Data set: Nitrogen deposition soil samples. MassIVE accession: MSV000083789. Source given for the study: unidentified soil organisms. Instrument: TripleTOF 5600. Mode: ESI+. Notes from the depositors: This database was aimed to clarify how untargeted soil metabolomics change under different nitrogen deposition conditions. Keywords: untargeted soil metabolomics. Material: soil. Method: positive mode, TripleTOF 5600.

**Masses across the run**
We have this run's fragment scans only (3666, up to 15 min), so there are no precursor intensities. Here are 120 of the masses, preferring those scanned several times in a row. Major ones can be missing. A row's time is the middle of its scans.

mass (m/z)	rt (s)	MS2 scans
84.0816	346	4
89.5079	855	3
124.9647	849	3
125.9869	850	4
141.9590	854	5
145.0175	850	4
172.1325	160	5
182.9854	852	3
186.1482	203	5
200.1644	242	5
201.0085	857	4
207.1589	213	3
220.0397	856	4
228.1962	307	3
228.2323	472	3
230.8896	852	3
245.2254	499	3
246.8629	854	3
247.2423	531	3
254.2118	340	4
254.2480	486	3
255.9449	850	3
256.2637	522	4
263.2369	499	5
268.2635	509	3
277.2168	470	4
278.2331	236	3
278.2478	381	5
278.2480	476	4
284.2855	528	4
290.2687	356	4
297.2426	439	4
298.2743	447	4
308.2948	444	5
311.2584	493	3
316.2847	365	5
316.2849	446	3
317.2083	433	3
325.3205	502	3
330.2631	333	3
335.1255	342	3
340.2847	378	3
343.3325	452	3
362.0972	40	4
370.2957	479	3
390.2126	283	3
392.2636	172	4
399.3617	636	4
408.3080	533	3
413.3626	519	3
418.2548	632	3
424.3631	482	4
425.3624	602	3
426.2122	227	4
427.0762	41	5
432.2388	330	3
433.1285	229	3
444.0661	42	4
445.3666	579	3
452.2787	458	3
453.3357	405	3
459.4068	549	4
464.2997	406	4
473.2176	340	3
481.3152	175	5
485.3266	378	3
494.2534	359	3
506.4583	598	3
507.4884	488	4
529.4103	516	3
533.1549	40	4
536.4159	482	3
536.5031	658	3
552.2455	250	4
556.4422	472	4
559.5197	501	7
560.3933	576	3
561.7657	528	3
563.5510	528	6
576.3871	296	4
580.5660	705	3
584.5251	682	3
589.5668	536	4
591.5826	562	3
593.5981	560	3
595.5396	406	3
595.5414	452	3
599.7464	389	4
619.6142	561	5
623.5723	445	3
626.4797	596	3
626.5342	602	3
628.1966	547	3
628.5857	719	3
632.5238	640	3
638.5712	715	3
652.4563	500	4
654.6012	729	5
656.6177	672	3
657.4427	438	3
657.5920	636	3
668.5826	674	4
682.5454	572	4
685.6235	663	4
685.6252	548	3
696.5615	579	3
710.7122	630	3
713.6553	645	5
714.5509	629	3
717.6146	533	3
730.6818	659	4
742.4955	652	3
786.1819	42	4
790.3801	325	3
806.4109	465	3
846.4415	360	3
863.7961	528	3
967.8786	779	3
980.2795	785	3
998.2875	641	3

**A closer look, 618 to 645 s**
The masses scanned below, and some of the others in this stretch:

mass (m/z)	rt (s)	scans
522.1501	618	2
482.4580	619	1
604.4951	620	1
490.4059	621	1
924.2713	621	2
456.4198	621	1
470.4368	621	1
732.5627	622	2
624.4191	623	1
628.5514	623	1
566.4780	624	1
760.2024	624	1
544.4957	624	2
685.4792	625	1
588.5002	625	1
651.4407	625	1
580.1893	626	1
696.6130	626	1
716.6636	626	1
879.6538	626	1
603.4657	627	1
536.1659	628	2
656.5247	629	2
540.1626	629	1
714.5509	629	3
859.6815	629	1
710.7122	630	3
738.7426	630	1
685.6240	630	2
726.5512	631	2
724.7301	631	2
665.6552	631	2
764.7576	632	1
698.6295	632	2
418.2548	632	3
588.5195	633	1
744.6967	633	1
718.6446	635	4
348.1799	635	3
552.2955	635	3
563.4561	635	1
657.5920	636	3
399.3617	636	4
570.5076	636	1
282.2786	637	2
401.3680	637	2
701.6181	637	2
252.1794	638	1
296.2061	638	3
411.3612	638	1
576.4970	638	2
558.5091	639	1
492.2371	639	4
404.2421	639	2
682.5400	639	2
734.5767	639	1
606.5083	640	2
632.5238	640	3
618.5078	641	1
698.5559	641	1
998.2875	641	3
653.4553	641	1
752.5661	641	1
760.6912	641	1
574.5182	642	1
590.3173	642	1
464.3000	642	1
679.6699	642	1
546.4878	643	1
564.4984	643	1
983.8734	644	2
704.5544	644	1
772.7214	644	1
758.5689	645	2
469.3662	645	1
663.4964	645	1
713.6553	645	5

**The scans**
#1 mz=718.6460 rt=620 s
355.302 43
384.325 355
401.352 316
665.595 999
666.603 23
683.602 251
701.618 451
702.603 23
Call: Ion C44H84N3O4+, likely [M+NH4]+ of C44H80N2O4; structure open.
Peak formulas, by exact mass:
  701.618 C44H81N2O4+ loss of NH3
  665.595 C44H77N2O2+ loss of 2 H2O + NH3
  401.352 C26H45N2O+
  384.325 C26H42NO+
  355.302 C25H39O+

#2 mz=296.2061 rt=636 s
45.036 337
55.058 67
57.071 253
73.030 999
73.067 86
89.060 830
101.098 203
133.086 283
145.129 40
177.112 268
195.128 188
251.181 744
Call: By mass alone: 89.060 C4H9O2+, 73.030 C3H5O2+.

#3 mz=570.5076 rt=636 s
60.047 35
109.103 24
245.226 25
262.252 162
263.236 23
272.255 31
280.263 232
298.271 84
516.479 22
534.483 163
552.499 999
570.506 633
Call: Ion formula C34H68NO5+; adduct and structure open.
Peak formulas, by exact mass:
  570.506 C34H68NO5+ precursor
  552.499 C34H66NO4+ loss of H2O
  280.263 C18H34NO+
  262.252 C18H32N+

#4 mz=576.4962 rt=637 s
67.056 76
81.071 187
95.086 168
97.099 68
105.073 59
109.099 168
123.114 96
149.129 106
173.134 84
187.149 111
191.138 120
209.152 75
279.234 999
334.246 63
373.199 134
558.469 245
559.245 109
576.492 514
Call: By mass alone: 173.134 C13H17+, 95.086 C7H11+, 81.071 C6H9+.

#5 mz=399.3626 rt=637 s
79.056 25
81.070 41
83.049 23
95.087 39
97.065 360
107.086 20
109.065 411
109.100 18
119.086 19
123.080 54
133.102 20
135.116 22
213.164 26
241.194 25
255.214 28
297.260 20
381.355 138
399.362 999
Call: Tentatively campest-4-en-3-one, CC(C)C(C)CCC(C)C1CCC2C3CCC4=CC(=O)CCC4(C)C3CCC12C (C28H46O, [M+H]+). Likely class: Steroids and steroid derivatives.
Peak formulas, by exact mass:
  399.362 C28H47O+ precursor
  381.355 C28H45+ loss of H2O
  297.260 C22H33+
  241.194 C18H25+
  213.164 C16H21+
  135.116 C10H15+
  133.102 C10H13+
  123.080 C8H11O+
  119.086 C9H11+
  109.100 C8H13+
  109.065 C7H9O+
  107.086 C8H11+
  97.065 C6H9O+
  95.087 C7H11+
  83.049 C5H7O+
  81.070 C6H9+
Chance of each structure for C28H46O [M+H]+:
  campest-4-en-3-one, CC(C)C(C)CCC(C)C1CCC2C3CCC4=CC(=O)CCC4(C)C3CCC12C: 69%
  CCC(C)CCCC(C)C1CCC2C3CCC4=CC(=O)CCC4(C)C3CCC12C: 3%
  something else: 28%

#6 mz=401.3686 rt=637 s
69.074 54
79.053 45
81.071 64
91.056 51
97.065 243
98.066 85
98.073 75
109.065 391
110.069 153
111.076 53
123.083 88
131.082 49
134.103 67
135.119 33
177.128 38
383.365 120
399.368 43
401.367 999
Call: Tentatively campest-4-en-3-one, CC(C)C(C)CCC(C)C1CCC2C3CCC4=CC(=O)CCC4(C)C3CCC12C (C28H46O, [M+H]+). The selected precursor is its M+2 isotope peak.

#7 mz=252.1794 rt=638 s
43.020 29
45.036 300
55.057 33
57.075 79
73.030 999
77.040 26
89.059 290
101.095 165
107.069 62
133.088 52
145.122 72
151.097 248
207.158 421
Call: Ion formula C11H26NO5+; adduct and structure open. Some main peaks are unassigned, so the spectrum may be mixed.

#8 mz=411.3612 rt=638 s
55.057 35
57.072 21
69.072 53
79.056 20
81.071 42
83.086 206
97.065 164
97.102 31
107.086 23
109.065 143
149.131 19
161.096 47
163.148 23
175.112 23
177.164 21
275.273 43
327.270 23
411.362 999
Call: Tentatively Stigmasta-4,22-dien-3-one, CCC(C=CC(C)C1CCC2C3CCC4=CC(=O)CCC4(C)C3CCC12C)C(C)C (C29H46O, [M+H]+).
Peak formulas, by exact mass:
  411.362 C29H47O+ precursor
  327.270 C23H35O+ loss of C6H12
  275.273 C20H35+
  177.164 C13H21+
  175.112 C12H15O+
  163.148 C12H19+
  161.096 C11H13O+
  109.065 C7H9O+
  107.086 C8H11+
  97.102 C7H13+
  97.065 C6H9O+
  83.086 C6H11+
  81.071 C6H9+
Chance of each structure for C29H46O [M+H]+:
  Stigmasta-4,22-dien-3-one, CCC(C=CC(C)C1CCC2C3CCC4=CC(=O)CCC4(C)C3CCC12C)C(C)C: 54%
  something else: 46%

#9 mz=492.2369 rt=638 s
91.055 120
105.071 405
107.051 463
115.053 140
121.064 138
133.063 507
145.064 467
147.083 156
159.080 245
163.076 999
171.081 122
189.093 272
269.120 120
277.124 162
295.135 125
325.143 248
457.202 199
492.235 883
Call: Ion C29H34NO6+, likely [M+NH4]+ of C29H30O6; structure open.
Peak formulas, by exact mass:
  492.235 C29H34NO6+ precursor
  457.202 C29H29O5+ loss of H2O + NH3
  325.143 C20H21O4+
  277.124 C19H17O2+
  269.120 C20H15N+•
  171.081 C12H11O+
  163.076 C10H11O2+
  159.080 C11H11O+
  145.064 C10H9O+
  121.064 C8H9O+
  105.071 C8H9+
  91.055 C7H7+
Chance of each structure for C29H30O6 [M+NH4]+:
  c1ccc(OCC2CO2)c(Cc2cccc(Cc3ccccc3OCC3CO3)c2OCC2CO2)c1: 9%
  CC(c1ccc(OCC2CO2)cc1)(c1ccc(OCC2CO2)cc1)c1ccc(OCC2CO2)cc1: 6%
  c1cc(OCC2CO2)ccc1Cc1ccc(Cc2ccc(OCC3CO3)cc2)c(OCC2CO2)c1: 4%
  something else: 81%

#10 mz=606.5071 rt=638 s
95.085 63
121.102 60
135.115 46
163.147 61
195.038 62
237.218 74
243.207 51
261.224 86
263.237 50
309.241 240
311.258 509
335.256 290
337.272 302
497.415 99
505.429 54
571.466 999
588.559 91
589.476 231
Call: DG 34:4, C37H64O5, [M+NH4]+; diacylglycerol by its class-specific fragments.
Peak formulas, by exact mass:
  337.272 C21H37O3+
  335.256 C21H35O3+
  311.258 C19H35O3+
  309.241 C19H33O3+
  263.237 C18H31O+
  163.147 C12H19+
  121.102 C9H13+
  95.085 C7H11+

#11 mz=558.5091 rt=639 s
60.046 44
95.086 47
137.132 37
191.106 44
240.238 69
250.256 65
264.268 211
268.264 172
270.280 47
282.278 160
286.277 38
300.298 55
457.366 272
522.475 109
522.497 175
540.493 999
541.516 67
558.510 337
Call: Ion formula C33H68NO5+; adduct and structure open. This ion alone may not settle the call.

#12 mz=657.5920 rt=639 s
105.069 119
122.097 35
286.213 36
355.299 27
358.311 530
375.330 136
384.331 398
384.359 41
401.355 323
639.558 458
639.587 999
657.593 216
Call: Ion C42H77N2O3+, likely [M+H]+ of C42H76N2O3; structure open.
Peak formulas, by exact mass:
  657.593 C42H77N2O3+ precursor
  639.587 C42H75N2O2+ loss of H2O
  639.558 C42H73NO3+•
  401.355 C26H45N2O+
  358.311 C24H40NO+
  105.069 C8H9+

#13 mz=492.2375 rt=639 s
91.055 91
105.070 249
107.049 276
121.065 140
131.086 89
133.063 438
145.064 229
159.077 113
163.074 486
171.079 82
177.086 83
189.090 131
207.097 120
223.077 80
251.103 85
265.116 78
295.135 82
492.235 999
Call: Ion C29H34NO6+, likely [M+NH4]+ of C29H30O6; structure open.
Peak formulas, by exact mass:
  492.235 C29H34NO6+ precursor
  189.090 C12H13O2+
  171.079 C12H11O+
  163.074 C10H11O2+
  145.064 C10H9O+
  131.086 C10H11+
  121.065 C8H9O+
  107.049 C7H7O+
  105.070 C8H9+
  91.055 C7H7+
Chance of each structure for C29H30O6 [M+NH4]+:
  c1ccc(OCC2CO2)c(Cc2cccc(Cc3ccccc3OCC3CO3)c2OCC2CO2)c1: 9%
  CC(c1ccc(OCC2CO2)cc1)(c1ccc(OCC2CO2)cc1)c1ccc(OCC2CO2)cc1: 6%
  c1cc(OCC2CO2)ccc1Cc1ccc(Cc2ccc(OCC3CO3)cc2)c(OCC2CO2)c1: 4%
  something else: 81%

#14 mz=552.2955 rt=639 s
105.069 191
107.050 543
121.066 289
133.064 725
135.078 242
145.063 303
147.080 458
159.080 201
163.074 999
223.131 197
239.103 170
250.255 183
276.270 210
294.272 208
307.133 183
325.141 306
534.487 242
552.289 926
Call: By mass alone: 121.066 C8H9O+, 107.050 C7H7O+.

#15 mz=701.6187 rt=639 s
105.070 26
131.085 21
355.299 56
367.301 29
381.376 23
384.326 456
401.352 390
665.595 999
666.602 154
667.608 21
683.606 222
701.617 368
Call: Tentatively CCCCCCC(O)CCCCCCCCCCC(=O)NCc1cccc(CNC(=O)CCCCCCCCCCC(O)CCCCCC)c1 or a related isomer (C44H80N2O4, [M+H]+).
Peak formulas, by exact mass:
  701.617 C44H81N2O4+ precursor
  683.606 C44H79N2O3+ loss of H2O
  666.602 C44H78N2O2+•
  665.595 C44H77N2O2+ loss of 2 H2O
  401.352 C26H45N2O+
  384.326 C26H42NO+
  355.299 C25H39O+

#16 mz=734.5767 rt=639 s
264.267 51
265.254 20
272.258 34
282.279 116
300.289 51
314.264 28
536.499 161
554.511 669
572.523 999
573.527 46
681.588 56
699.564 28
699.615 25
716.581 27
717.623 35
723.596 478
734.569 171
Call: Best ion formula, uncertain: C40H80NO10+.
Peak formulas, by exact mass:
  734.569 C40H80NO10+ precursor
  572.523 C34H70NO5+
  554.511 C34H68NO4+
  536.499 C38H64O+•
  300.289 C18H38NO2+
  282.279 C18H36NO+
  264.267 C18H34N+

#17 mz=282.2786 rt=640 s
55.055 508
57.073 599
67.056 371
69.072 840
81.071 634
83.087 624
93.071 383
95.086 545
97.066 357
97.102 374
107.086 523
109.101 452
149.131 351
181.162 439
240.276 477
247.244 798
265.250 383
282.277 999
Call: By mass alone: 109.101 C8H13+, 97.102 C7H13+, 97.066 C6H9O+, 95.086 C7H11+, 81.071 C6H9+, 55.055 C4H7+.

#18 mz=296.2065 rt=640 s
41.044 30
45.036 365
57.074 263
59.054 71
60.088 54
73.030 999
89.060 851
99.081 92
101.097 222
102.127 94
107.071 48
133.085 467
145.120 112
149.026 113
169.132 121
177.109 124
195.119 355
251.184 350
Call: Losses from the precursor: CH3NO to 251.184. By mass alone: 102.127 C6H16N+, 101.097 C6H13O+, 89.060 C4H9O2+.

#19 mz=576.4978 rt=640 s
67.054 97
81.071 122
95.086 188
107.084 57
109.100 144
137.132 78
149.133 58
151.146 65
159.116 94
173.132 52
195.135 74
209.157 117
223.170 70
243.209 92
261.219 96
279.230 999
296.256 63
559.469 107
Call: Ion C36H66NO4+, likely [M+NH4]+ of C36H62O4; structure open.
Peak formulas, by exact mass:
  559.469 C36H63O4+ loss of NH3
  296.256 C18H34NO2+
  279.230 C18H31O2+
  243.209 C18H27+
  223.170 C14H23O2+
  173.132 C13H17+
  159.116 C12H15+
  149.133 C11H17+
  137.132 C10H17+
  109.100 C8H13+
  95.086 C7H11+
  81.071 C6H9+
  67.054 C5H7+
Chance of each structure for C36H62O4 [M+NH4]+:
  CCCCCC=CCC=CCCCCCCCC(=O)OC(C=CC=CCCCCCCCC(=O)O)CCCCC: 15%
  CCCCCC=CCC=CCCCCCCCC(=O)OC(CC=CCC=CCCCCCCCC(=O)O)CCC: 10%
  FAHFA 18:2/18:2, CCCCCC=CCC=CCCCCCCCC(=O)OC(C=CCC=CCCCCC)CCCCCCC(=O)O: 7%
  something else: 68%

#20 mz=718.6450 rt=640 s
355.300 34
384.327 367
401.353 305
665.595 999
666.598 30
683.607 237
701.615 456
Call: Ion C44H84N3O4+, likely [M+NH4]+ of C44H80N2O4; structure open.
Peak formulas, by exact mass:
  701.615 C44H81N2O4+ loss of NH3
  683.607 C44H79N2O3+ loss of H2O + NH3
  665.595 C44H77N2O2+ loss of 2 H2O + NH3
  401.353 C26H45N2O+
  384.327 C26H42NO+

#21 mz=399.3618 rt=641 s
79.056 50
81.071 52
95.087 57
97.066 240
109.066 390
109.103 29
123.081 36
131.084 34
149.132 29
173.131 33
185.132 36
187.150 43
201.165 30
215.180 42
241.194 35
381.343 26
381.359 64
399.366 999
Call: Tentative formulas, best first: C28H47O+ 0.78. If C28H47O+: assigned ions: 241.194 C18H25+, 215.180 C16H23+, 201.165 C15H21+, 185.132 C14H17+, 149.132 C11H17+, 131.084 C10H11+, 123.081 C8H11O+, 109.066 C7H9O+, 97.066 C6H9O+, 95.087 C7H11+, 81.071 C6H9+.

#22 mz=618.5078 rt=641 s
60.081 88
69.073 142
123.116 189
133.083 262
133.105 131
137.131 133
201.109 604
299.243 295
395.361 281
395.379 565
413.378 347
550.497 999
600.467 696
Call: By mass alone: 123.116 C9H15+, 60.081 C3H10N+.

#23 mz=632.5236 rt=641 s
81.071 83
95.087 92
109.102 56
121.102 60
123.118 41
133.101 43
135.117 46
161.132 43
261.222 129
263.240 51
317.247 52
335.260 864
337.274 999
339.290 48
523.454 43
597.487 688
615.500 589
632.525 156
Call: Lipid: DG 18:2_18:3 (C39H66O5, [M+NH4]+).
Peak formulas, by exact mass:
  632.525 C39H70NO5+ precursor
  615.500 C39H67O5+ loss of NH3
  597.487 C39H65O4+ loss of H2O + NH3
  523.454 C36H59O2+
  339.290 C21H39O3+
  337.274 C21H37O3+
  335.260 C21H35O3+
  317.247 C21H33O2+
  261.222 C18H29O+
  161.132 C12H17+
  135.117 C10H15+
  133.101 C10H13+
  123.118 C9H15+
  121.102 C9H13+
  95.087 C7H11+

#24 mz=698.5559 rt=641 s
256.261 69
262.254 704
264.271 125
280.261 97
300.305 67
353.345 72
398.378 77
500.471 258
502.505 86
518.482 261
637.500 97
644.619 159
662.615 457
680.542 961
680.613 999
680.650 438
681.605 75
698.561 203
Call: Ion formula C40H76NO8+; adduct and structure open.

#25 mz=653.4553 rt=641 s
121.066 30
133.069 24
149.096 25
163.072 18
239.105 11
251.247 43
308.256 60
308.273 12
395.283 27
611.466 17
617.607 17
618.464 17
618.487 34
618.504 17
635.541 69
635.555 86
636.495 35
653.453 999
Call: Elutes with scan 23, and together they fit one molecule, C39H66O5, as [M+NH4]+ there and [M+K]+ here. The ion is then C39H66KO5+.

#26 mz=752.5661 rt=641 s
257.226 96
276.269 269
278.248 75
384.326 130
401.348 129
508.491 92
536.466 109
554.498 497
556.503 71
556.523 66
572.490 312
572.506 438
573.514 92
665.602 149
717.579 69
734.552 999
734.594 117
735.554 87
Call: Best ion formula, uncertain: C43H78NO9+.
Peak formulas, by exact mass:
  734.552 C43H76NO8+ loss of H2O
  572.506 C37H66NO3+
  572.490 C33H66NO6+
  536.466 C33H62NO4+
  508.491 C36H62N+
  384.326 C26H42NO+
  278.248 C18H32NO+
  276.269 C19H34N+
  257.226 C19H29+

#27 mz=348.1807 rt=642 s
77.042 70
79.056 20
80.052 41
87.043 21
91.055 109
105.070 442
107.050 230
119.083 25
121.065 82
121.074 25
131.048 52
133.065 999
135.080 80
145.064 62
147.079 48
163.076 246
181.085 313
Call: Ion C19H26NO5+, likely [M+NH4]+ of C19H22O5; structure open.
Peak formulas, by exact mass:
  181.085 C10H13O3+
  163.076 C10H11O2+
  147.079 C10H11O+
  145.064 C10H9O+
  135.080 C9H11O+
  133.065 C9H9O+
  131.048 C9H7O+
  121.065 C8H9O+
  107.050 C7H7O+
  105.070 C8H9+
  91.055 C7H7+
Chance of each structure for C19H22O5 [M+NH4]+:
  OCC(O)COc1ccc(Cc2ccc(OCC3CO3)cc2)cc1: 13%
  OCC(O)COc1ccccc1Cc1ccccc1OCC1CO1: 6%
  OCC(O)COc1ccccc1Cc1ccc(OCC2CO2)cc1: 5%
  something else: 76%

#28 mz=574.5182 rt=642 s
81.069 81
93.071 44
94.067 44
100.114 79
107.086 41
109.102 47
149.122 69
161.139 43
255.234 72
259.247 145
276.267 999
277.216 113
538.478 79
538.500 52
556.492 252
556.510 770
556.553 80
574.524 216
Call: A weak lead: Cer 37:4;O2, C37H67NO3, [M+H]+.
Peak formulas, by exact mass:
  574.524 C37H68NO3+ precursor
  556.510 C37H66NO2+ loss of H2O
  538.500 C37H64NO+ loss of 2 H2O
  277.216 C18H29O2+
  276.267 C19H34N+
  109.102 C8H13+
  107.086 C8H11+
  93.071 C7H9+
  81.069 C6H9+

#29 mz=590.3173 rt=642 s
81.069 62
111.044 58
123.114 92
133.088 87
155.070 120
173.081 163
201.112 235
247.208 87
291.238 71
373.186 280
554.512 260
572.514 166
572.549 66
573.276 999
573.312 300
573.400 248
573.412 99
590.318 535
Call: Ion formula C28H48NO12+; adduct and structure open. A better scan would help confirm this.

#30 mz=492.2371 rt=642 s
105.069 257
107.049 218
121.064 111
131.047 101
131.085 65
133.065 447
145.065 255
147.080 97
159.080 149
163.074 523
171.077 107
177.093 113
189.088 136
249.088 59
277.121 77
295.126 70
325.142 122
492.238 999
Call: Ion C29H34NO6+, likely [M+NH4]+ of C29H30O6; structure open.
Peak formulas, by exact mass:
  492.238 C29H34NO6+ precursor
  325.142 C20H21O4+
  277.121 C19H17O2+
  163.074 C10H11O2+
  159.080 C11H11O+
  147.080 C10H11O+
  145.065 C10H9O+
  133.065 C9H9O+
  131.085 C10H11+
  121.064 C8H9O+
  107.049 C7H7O+
  105.069 C8H9+
Chance of each structure for C29H30O6 [M+NH4]+:
  c1ccc(OCC2CO2)c(Cc2cccc(Cc3ccccc3OCC3CO3)c2OCC2CO2)c1: 9%
  CC(c1ccc(OCC2CO2)cc1)(c1ccc(OCC2CO2)cc1)c1ccc(OCC2CO2)cc1: 6%
  c1cc(OCC2CO2)ccc1Cc1ccc(Cc2ccc(OCC3CO3)cc2)c(OCC2CO2)c1: 4%
  something else: 81%

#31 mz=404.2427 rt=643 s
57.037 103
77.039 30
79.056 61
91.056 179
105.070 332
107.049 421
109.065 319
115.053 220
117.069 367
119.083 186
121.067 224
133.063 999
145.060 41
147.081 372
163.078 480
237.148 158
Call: By mass alone: 117.069 C9H9+, 105.070 C8H9+.

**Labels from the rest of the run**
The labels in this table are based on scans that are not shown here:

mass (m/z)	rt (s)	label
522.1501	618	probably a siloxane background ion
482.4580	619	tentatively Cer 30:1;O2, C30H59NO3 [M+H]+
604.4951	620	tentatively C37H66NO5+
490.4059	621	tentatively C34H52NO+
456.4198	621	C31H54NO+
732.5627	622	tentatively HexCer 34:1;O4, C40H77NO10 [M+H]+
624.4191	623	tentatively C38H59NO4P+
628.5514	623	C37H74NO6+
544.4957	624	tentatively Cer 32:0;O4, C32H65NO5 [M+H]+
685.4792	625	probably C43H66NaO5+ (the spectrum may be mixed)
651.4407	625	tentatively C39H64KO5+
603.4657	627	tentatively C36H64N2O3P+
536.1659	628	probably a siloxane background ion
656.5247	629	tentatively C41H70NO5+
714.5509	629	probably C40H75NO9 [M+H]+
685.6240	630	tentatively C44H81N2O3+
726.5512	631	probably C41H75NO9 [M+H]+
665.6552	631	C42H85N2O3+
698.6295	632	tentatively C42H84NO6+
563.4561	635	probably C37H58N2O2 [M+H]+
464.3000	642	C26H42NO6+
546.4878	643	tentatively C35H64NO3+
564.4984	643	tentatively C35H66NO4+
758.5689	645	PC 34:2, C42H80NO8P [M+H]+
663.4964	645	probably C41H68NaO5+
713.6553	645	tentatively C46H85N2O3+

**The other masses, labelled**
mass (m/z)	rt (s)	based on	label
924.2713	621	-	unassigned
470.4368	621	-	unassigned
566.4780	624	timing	probably [M+Na]+ of the molecule that gives 544.4957 (tentatively Cer 32:0;O4)
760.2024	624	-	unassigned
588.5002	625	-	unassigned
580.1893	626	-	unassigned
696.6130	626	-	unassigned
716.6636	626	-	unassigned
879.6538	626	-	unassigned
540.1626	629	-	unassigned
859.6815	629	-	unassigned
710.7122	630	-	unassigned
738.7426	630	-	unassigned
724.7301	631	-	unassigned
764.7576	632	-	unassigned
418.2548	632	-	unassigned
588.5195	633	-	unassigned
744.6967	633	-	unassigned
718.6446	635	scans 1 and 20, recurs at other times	probably C44H80N2O4 [M+NH4]+ (perhaps background, or a peak's tail)
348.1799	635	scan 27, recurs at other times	probably C19H22O5 [M+NH4]+ (perhaps background, or a peak's tail)
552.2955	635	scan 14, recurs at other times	unassigned (perhaps background, or a peak's tail)
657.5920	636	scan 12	probably C42H76N2O3 [M+H]+
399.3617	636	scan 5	tentatively campest-4-en-3-one, C28H46O [M+H]+
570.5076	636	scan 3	C34H68NO5+
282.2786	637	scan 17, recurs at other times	unassigned (perhaps background, or a peak's tail)
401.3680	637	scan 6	perhaps an isotope peak of C28H47O+
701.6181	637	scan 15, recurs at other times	tentatively CCCCCCC(O)CCCCCCCCCCC(=O)NCc1cccc(CNC(=O)CCCCCCCCCCC(O)CCCCCC)c1 or an isomer, C44H80N2O4 [M+H]+, usually a lab contaminant (perhaps background, or a peak's tail)
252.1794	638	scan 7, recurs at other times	probably C11H26NO5+ (the spectrum may be mixed) (perhaps background, or a peak's tail)
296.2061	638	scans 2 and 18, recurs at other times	unassigned (perhaps background, or a peak's tail)
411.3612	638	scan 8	tentatively Stigmasta-4,22-dien-3-one, C29H46O [M+H]+
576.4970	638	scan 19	probably C36H62O4 [M+NH4]+
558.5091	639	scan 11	probably C33H68NO5+
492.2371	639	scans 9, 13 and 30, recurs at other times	probably C29H30O6 [M+NH4]+ (perhaps background, or a peak's tail)
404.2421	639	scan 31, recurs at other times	unassigned (perhaps background, or a peak's tail)
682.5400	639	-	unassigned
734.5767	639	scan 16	tentatively C40H80NO10+
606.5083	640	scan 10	DG 34:4, C37H64O5 [M+NH4]+
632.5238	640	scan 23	DG 18:2_18:3, C39H66O5 [M+NH4]+
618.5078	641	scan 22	unassigned
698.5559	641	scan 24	probably C40H76NO8+
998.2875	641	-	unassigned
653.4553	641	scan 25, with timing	probably [M+K]+ of the molecule that gives 632.5238 (DG 18:2_18:3)
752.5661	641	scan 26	tentatively C43H78NO9+
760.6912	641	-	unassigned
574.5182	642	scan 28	tentatively Cer 37:4;O2, C37H67NO3 [M+H]+
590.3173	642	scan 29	probably C28H48NO12+
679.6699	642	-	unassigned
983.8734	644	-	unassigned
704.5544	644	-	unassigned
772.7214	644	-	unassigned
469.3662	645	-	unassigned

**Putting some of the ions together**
- At 624 s, 2 masses probably come from one molecule, tentatively Cer 32:0;O4 (C32H65NO5): 544.4957 [M+H]+ and 566.4780 [M+Na]+.
- At 640 s, 2 masses probably come from one molecule, DG 18:2_18:3 (C39H66O5): 632.5238 [M+NH4]+ and 653.4553 [M+K]+.